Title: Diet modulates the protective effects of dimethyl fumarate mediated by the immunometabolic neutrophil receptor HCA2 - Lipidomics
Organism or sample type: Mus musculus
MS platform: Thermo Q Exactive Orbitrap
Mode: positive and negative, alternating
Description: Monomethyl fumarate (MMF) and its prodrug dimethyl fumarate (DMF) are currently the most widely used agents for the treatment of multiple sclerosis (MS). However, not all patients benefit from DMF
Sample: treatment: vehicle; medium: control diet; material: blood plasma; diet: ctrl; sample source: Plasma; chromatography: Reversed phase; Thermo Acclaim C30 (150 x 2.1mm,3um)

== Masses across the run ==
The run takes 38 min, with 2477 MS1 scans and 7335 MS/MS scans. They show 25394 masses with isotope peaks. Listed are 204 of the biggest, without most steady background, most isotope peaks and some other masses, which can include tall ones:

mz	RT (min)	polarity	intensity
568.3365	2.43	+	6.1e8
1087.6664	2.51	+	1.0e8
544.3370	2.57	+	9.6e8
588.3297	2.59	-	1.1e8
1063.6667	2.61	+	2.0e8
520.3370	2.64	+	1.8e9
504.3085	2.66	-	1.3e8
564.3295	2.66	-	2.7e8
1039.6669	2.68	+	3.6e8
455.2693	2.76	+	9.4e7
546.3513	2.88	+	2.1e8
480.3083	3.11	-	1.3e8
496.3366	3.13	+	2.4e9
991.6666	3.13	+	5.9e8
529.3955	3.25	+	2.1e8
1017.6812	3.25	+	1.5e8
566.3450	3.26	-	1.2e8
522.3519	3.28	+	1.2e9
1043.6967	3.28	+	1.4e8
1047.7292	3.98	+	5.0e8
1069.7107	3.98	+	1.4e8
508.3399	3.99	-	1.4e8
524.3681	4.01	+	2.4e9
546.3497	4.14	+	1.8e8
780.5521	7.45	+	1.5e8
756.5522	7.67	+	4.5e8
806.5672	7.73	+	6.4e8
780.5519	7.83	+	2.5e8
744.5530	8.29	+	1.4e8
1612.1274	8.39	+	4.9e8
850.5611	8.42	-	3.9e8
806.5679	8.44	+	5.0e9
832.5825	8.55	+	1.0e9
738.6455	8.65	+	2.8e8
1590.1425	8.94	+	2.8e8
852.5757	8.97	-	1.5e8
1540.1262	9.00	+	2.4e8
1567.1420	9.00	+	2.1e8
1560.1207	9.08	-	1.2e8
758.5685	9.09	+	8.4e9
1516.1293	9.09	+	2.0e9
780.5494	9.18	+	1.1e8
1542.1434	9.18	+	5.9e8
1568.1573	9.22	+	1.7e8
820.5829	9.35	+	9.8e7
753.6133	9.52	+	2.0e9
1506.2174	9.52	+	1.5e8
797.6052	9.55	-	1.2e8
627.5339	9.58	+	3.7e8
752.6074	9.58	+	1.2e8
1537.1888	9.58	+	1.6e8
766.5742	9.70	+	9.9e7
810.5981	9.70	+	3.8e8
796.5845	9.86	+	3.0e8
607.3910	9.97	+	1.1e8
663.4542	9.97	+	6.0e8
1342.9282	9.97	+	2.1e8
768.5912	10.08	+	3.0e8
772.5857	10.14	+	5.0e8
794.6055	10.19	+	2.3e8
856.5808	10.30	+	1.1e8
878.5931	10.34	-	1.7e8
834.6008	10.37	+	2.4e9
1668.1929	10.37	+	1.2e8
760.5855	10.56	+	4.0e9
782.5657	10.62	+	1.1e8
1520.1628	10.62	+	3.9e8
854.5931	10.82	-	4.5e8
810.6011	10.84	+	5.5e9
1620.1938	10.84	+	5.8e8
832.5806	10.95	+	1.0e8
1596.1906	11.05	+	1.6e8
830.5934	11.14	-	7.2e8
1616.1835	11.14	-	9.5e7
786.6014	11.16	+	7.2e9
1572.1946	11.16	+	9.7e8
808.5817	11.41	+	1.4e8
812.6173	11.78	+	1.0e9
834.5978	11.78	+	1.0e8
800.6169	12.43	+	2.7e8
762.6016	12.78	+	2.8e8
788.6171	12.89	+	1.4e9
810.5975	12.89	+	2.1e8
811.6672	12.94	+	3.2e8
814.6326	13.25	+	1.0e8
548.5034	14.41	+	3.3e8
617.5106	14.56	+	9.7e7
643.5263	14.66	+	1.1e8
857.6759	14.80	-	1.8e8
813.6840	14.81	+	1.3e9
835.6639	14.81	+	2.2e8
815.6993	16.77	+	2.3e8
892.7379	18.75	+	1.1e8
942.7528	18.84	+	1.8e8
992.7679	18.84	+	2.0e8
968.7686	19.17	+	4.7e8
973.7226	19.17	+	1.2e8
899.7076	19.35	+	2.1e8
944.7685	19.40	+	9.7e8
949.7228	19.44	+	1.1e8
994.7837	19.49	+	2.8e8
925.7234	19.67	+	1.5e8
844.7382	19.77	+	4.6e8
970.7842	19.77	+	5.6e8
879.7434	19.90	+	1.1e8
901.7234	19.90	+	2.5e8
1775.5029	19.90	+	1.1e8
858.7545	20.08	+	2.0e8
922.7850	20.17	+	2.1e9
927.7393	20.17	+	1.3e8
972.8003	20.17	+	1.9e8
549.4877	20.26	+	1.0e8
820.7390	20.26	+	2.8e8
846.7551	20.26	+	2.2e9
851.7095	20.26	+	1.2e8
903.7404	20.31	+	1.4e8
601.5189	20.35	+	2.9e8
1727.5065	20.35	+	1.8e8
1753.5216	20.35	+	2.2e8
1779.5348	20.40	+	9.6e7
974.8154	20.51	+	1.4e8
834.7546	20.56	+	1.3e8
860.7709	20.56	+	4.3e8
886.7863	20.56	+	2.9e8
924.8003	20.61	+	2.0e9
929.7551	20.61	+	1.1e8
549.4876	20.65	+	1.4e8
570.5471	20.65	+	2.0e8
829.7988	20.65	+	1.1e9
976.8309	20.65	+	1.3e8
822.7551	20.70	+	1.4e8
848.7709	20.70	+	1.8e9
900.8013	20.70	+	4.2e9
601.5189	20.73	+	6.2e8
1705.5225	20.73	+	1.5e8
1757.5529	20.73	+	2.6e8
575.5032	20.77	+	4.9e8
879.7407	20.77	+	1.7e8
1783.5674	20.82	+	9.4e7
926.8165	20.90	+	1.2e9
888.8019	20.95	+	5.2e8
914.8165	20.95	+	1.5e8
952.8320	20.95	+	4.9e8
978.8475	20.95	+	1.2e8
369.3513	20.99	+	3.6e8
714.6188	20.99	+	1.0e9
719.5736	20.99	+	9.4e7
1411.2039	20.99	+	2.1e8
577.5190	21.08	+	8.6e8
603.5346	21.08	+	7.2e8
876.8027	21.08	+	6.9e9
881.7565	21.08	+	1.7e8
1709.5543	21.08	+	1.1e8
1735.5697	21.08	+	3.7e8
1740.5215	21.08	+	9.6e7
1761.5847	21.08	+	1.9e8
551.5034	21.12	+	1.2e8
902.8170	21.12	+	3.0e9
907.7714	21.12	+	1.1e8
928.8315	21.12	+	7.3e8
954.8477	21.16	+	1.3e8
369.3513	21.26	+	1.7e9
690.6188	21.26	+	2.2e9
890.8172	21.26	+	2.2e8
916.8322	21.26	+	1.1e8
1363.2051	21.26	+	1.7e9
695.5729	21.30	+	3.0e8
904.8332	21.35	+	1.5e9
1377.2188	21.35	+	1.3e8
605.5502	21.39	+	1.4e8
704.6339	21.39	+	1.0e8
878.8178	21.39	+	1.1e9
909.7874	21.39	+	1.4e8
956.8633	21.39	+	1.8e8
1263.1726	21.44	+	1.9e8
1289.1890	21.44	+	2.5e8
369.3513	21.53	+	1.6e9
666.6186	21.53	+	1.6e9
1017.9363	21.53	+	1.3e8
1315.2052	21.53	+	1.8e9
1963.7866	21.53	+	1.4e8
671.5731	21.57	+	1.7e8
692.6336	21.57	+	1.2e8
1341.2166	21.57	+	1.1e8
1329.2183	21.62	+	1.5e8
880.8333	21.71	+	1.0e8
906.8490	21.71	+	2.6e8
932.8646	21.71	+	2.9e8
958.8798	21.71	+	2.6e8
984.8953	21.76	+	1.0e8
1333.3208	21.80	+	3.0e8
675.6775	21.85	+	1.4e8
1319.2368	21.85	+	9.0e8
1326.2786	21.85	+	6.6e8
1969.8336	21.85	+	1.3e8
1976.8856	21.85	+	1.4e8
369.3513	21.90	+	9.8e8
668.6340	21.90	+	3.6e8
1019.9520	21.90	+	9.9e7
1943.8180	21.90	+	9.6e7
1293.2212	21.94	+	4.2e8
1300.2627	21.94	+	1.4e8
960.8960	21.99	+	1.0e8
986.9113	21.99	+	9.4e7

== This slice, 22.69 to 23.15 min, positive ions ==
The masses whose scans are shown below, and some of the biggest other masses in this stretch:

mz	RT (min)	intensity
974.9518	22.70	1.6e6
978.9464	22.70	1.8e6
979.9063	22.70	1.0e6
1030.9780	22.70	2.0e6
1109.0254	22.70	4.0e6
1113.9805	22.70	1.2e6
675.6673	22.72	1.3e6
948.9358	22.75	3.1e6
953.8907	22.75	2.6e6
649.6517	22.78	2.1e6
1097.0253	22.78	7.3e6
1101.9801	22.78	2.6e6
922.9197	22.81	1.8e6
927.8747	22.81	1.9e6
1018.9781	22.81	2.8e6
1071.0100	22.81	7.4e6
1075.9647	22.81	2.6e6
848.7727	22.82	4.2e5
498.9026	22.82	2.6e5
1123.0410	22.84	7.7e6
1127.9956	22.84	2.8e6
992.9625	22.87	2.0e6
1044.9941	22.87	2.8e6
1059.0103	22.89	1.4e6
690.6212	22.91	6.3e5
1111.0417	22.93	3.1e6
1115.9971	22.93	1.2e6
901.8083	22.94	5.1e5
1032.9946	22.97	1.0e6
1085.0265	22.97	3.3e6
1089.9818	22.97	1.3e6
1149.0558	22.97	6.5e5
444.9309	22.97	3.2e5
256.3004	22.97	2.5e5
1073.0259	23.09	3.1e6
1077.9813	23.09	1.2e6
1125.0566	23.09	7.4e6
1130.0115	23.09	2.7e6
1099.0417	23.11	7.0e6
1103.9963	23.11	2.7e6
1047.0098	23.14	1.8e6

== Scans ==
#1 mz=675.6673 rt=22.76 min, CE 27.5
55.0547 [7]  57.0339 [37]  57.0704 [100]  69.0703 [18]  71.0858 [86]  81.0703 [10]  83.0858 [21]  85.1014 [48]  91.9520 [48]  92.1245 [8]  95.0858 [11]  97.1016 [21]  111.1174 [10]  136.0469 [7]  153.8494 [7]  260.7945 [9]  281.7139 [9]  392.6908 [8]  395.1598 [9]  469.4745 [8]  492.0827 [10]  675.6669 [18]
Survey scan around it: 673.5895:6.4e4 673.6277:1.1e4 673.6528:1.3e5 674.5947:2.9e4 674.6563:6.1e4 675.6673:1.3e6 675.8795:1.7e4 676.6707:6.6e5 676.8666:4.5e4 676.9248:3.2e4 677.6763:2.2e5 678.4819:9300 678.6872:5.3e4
Fragments with one fitting formula: 111.1174 C8H15+, 97.1016 C7H13+, 95.0858 C7H11+, 85.1014 C6H13+, 83.0858 C6H11+, 81.0703 C6H9+, 71.0858 C5H11+, 69.0703 C5H9+, 57.0704 C4H9+, 57.0339 C3H5O+, 55.0547 C4H7+. Formula candidates: C45H87O3+ 0.36.

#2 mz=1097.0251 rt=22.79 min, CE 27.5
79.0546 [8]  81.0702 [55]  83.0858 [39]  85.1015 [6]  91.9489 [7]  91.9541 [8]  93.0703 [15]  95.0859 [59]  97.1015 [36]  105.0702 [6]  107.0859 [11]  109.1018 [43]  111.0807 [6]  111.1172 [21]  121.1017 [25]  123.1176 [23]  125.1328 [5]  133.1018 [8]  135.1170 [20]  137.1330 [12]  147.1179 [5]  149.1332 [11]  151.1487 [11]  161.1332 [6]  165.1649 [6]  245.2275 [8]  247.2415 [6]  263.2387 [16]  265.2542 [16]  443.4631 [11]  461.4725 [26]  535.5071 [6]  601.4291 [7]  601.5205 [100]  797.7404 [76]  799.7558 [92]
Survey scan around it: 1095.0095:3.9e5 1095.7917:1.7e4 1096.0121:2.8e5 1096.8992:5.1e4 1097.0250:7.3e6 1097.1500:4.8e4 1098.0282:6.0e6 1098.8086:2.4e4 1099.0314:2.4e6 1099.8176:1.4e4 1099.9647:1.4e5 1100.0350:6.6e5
Ion formula C71H134NO6+; adduct and structure open. Confidence 0.92. Class: Glycerolipids.
Assigned peaks:
79.0546 = C6H7+
81.0702 = C6H9+
83.0858 = C6H11+
85.1015 = C6H13+
93.0703 = C7H9+
95.0859 = C7H11+
97.1015 = C7H13+
105.0702 = C8H9+
107.0859 = C8H11+
109.1018 = C8H13+
111.0807 = C7H11O+
111.1172 = C8H15+
121.1017 = C9H13+
123.1176 = C9H15+
125.1328 = C9H17+
133.1018 = C10H13+
135.1170 = C10H15+
137.1330 = C10H17+
147.1179 = C11H15+
149.1332 = C11H17+
151.1487 = C11H19+
161.1332 = C12H17+
165.1649 = C12H21+
245.2275 = C18H29+
247.2415 = C18H31+
263.2387 = C18H31O+
265.2542 = C18H33O+
443.4631 = C32H59+
461.4725 = C32H61O+
797.7404 = C53H97O4+
799.7558 = C53H99O4+

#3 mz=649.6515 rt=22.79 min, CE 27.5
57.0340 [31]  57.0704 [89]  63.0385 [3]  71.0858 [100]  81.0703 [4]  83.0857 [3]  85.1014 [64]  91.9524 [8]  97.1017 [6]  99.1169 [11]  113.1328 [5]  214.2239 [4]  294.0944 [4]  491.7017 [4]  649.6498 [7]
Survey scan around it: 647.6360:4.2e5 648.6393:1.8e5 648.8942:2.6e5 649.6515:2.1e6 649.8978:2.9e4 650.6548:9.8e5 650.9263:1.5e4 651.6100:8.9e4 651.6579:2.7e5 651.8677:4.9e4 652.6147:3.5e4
Formula candidates: C43H85O3+ 0.67. If right, neutral C43H84O3, [M+H]+. Under C43H85O3+: assigned product ions: 113.1328 C8H17+, 99.1169 C7H15+, 97.1017 C7H13+, 85.1014 C6H13+, 71.0858 C5H11+, 57.0704 C4H9+, 57.0340 C3H5O+.

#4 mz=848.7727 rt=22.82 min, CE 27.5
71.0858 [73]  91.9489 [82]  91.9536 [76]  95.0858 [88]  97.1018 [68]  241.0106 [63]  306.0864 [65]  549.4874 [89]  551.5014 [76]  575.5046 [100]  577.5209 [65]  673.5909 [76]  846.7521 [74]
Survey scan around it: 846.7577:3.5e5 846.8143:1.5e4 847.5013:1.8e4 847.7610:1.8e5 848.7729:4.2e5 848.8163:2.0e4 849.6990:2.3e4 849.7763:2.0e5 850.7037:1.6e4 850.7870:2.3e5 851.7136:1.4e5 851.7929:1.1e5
Ion formula C53H102NO6+; adduct and structure open. Confidence 1.00. Class: Glycerolipids.
Assigned peaks:
71.0858 = C5H11+
95.0858 = C7H11+
97.1018 = C7H13+
549.4874 = C35H65O4+
551.5014 = C35H67O4+
575.5046 = C37H67O4+
577.5209 = C37H69O4+

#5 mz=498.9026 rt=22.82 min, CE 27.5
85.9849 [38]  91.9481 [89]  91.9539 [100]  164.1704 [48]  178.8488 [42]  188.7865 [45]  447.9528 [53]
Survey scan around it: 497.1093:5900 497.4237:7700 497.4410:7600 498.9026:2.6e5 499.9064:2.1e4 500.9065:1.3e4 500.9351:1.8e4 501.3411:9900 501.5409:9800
Likely salt cluster ion. Confidence 0.65.

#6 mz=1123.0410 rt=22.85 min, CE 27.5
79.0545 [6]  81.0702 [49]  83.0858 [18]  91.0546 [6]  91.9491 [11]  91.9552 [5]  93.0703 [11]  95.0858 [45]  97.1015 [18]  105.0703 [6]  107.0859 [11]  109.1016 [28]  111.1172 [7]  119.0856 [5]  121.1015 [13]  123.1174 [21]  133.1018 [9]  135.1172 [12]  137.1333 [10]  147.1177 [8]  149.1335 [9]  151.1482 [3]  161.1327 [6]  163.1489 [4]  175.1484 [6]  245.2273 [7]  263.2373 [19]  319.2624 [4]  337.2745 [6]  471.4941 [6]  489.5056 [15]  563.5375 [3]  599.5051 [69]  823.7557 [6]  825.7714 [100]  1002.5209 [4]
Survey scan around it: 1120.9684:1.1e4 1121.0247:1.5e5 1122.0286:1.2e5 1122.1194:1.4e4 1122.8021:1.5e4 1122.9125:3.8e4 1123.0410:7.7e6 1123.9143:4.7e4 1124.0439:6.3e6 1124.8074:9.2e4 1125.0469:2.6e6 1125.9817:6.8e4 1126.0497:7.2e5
Tentative composition C73H136NO6+.
Assigned peaks:
79.0545 = C6H7+
81.0702 = C6H9+
83.0858 = C6H11+
91.0546 = C7H7+
93.0703 = C7H9+
95.0858 = C7H11+
97.1015 = C7H13+
105.0703 = C8H9+
107.0859 = C8H11+
109.1016 = C8H13+
111.1172 = C8H15+
119.0856 = C9H11+
121.1015 = C9H13+
123.1174 = C9H15+
133.1018 = C10H13+
135.1172 = C10H15+
137.1333 = C10H17+
147.1177 = C11H15+
149.1335 = C11H17+
161.1327 = C12H17+
163.1489 = C12H19+
175.1484 = C13H19+
245.2273 = C18H29+
263.2373 = C18H31O+
319.2624 = C21H35O2+
337.2745 = C21H37O3+
471.4941 = C34H63+
489.5056 = C34H65O+
823.7557 = C55H99O4+
825.7714 = C55H101O4+

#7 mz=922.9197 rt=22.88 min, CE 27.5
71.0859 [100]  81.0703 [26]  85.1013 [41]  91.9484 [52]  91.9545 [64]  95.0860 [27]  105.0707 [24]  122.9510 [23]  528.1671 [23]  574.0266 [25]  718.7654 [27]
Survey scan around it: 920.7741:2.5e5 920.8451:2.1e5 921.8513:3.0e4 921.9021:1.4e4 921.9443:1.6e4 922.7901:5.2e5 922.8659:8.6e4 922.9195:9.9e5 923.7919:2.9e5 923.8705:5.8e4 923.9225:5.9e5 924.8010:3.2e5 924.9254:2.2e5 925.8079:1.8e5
Fragments with one fitting formula: 105.0707 C8H9+, 95.0860 C7H11+, 85.1013 C6H13+, 81.0703 C6H9+, 71.0859 C5H11+.

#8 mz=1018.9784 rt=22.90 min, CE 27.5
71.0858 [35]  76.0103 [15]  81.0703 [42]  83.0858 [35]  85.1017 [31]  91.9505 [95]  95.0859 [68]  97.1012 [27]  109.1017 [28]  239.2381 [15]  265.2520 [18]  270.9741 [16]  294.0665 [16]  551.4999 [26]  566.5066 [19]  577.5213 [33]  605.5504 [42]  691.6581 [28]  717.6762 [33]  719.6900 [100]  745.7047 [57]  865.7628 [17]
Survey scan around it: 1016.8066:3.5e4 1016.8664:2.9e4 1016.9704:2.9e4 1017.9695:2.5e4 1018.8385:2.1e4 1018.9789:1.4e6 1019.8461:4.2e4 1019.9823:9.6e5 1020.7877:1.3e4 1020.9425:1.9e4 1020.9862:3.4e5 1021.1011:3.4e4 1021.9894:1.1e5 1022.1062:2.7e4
[M+NH4]+ of TG 62:1, C65H124O6 (rule-based lipid annotation).
Assigned peaks:
71.0858 = C5H11+
81.0703 = C6H9+
83.0858 = C6H11+
85.1017 = C6H13+
95.0859 = C7H11+
97.1012 = C7H13+
109.1017 = C8H13+
239.2381 = C16H31O+
265.2520 = C18H33O+
577.5213 = C37H69O4+
605.5504 = C39H73O4+
691.6581 = C45H87O4+
717.6762 = C47H89O4+
719.6900 = C47H91O4+
745.7047 = C49H93O4+

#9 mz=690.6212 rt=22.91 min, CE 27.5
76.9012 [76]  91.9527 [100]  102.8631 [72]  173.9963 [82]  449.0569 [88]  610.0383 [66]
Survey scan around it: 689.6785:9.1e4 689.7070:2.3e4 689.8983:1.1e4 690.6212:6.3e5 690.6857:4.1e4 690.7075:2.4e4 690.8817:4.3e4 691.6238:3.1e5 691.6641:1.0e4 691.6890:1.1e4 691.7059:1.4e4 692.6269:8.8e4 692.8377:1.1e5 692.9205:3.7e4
Tentative composition C47H80NO2+. A better scan would help confirm this. Some main peaks are unassigned, so the spectrum may be mixed.

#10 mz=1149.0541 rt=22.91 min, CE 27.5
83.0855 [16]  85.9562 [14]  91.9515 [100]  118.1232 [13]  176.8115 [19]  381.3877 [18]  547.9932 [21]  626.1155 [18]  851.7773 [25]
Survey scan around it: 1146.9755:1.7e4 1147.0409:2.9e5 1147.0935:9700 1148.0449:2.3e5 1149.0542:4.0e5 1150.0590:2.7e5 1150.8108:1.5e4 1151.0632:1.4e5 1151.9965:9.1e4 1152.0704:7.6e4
Fragments with one fitting formula: 118.1232 C6H16NO+, 83.0855 C6H11+.

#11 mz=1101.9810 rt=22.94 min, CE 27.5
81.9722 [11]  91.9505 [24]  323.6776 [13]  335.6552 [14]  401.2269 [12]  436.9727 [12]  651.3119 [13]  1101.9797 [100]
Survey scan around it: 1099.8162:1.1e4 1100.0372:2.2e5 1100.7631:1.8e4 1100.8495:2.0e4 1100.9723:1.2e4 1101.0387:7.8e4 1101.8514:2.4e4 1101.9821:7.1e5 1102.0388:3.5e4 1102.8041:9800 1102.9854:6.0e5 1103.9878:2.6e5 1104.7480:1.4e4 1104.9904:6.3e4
Tentative composition C71H130NaO6+. Another ion of the same compound would help confirm this.

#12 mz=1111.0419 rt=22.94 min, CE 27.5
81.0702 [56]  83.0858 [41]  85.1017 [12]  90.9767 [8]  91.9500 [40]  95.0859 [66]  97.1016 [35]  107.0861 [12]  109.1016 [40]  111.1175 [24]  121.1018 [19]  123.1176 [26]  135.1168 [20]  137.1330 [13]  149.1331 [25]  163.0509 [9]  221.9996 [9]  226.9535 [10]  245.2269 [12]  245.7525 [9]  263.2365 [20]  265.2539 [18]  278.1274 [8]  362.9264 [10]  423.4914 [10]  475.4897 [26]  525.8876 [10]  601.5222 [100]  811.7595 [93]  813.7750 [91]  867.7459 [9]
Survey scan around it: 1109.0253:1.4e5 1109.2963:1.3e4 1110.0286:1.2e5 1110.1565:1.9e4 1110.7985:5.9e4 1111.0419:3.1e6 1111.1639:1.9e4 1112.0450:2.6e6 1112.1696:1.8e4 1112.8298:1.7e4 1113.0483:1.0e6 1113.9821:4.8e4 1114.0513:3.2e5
Ion formula C72H136NO6+; adduct and structure open. Confidence 0.92. Class: Glycerolipids.
Assigned peaks:
81.0702 = C6H9+
83.0858 = C6H11+
85.1017 = C6H13+
95.0859 = C7H11+
97.1016 = C7H13+
107.0861 = C8H11+
109.1016 = C8H13+
111.1175 = C8H15+
121.1018 = C9H13+
123.1176 = C9H15+
135.1168 = C10H15+
137.1330 = C10H17+
149.1331 = C11H17+
245.2269 = C18H29+
263.2365 = C18H31O+
265.2539 = C18H33O+
423.4914 = C30H63+
475.4897 = C33H63O+
811.7595 = C54H99O4+
813.7750 = C54H101O4+

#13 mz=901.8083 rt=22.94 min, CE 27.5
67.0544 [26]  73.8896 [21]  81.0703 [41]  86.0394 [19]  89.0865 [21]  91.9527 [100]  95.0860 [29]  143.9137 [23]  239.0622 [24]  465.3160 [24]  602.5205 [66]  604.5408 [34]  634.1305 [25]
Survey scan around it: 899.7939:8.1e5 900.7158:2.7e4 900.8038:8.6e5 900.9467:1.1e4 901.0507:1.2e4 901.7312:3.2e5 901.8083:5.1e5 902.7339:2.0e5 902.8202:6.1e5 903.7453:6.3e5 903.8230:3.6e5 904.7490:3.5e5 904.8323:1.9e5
Fragments with one fitting formula: 95.0860 C7H11+, 81.0703 C6H9+, 67.0544 C5H7+.

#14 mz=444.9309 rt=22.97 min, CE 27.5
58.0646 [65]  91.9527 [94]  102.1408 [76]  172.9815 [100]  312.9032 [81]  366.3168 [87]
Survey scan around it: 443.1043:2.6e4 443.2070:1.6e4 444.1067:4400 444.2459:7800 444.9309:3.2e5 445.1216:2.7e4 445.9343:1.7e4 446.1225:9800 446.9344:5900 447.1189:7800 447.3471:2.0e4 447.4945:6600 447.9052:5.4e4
Likely inorganic or metal-containing ion. A better scan would help confirm this. Confidence 0.78.

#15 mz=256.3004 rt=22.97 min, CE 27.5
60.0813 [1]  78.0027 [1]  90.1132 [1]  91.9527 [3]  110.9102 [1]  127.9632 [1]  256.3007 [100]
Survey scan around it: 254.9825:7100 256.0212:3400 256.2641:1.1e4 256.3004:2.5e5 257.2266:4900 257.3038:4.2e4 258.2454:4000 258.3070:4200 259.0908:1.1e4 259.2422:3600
Tentative composition C17H38N+.

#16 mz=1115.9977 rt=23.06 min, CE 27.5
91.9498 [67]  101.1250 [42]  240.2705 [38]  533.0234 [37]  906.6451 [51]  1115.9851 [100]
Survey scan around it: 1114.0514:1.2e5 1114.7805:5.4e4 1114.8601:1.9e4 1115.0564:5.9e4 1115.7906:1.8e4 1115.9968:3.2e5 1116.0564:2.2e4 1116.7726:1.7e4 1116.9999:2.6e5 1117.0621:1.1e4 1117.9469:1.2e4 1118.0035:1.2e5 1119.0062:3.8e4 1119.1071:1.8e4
Tentative composition C72H132NaO6+. Another ion of the same compound would help confirm this. Some main peaks are unassigned, so the spectrum may be mixed.

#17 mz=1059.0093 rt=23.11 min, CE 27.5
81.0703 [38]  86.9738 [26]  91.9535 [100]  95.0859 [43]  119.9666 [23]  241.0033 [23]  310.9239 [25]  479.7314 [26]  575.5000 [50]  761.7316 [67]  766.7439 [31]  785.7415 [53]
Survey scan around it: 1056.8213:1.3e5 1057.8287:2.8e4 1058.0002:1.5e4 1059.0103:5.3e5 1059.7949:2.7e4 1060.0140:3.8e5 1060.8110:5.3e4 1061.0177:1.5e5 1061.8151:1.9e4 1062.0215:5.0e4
Fragments with one fitting formula: 95.0859 C7H11+, 81.0703 C6H9+.

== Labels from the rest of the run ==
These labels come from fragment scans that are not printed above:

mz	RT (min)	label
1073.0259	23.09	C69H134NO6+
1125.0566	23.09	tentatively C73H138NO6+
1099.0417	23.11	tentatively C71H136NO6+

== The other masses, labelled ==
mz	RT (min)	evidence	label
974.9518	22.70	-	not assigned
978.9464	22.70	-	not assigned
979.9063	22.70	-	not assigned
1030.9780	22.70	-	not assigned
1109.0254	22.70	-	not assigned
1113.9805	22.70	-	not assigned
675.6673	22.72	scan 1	not assigned
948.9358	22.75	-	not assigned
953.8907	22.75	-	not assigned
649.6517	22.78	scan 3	not assigned
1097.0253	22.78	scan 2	C71H134NO6+
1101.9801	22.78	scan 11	tentatively C71H130NaO6+
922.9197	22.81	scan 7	not assigned
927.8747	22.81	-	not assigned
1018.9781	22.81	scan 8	TG 62:1, C65H124O6 [M+NH4]+
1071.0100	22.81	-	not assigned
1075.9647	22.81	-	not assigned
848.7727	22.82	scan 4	C53H102NO6+
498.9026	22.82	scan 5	probably a salt cluster ion
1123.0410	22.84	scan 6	tentatively C73H136NO6+
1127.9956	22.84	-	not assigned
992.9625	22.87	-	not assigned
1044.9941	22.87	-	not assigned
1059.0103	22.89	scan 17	not assigned
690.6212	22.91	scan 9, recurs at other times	tentatively C47H80NO2+ (the spectrum may be mixed) (perhaps background, or a peak's tail)
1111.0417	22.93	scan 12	C72H136NO6+
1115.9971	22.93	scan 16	tentatively C72H132NaO6+ (the spectrum may be mixed)
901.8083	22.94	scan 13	not assigned
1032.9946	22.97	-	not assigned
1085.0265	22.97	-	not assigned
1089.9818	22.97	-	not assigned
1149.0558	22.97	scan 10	not assigned
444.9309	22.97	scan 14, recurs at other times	probably an inorganic or metal-containing ion (perhaps background, or a peak's tail)
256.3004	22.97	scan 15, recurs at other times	tentatively C17H38N+ (perhaps background, or a peak's tail)
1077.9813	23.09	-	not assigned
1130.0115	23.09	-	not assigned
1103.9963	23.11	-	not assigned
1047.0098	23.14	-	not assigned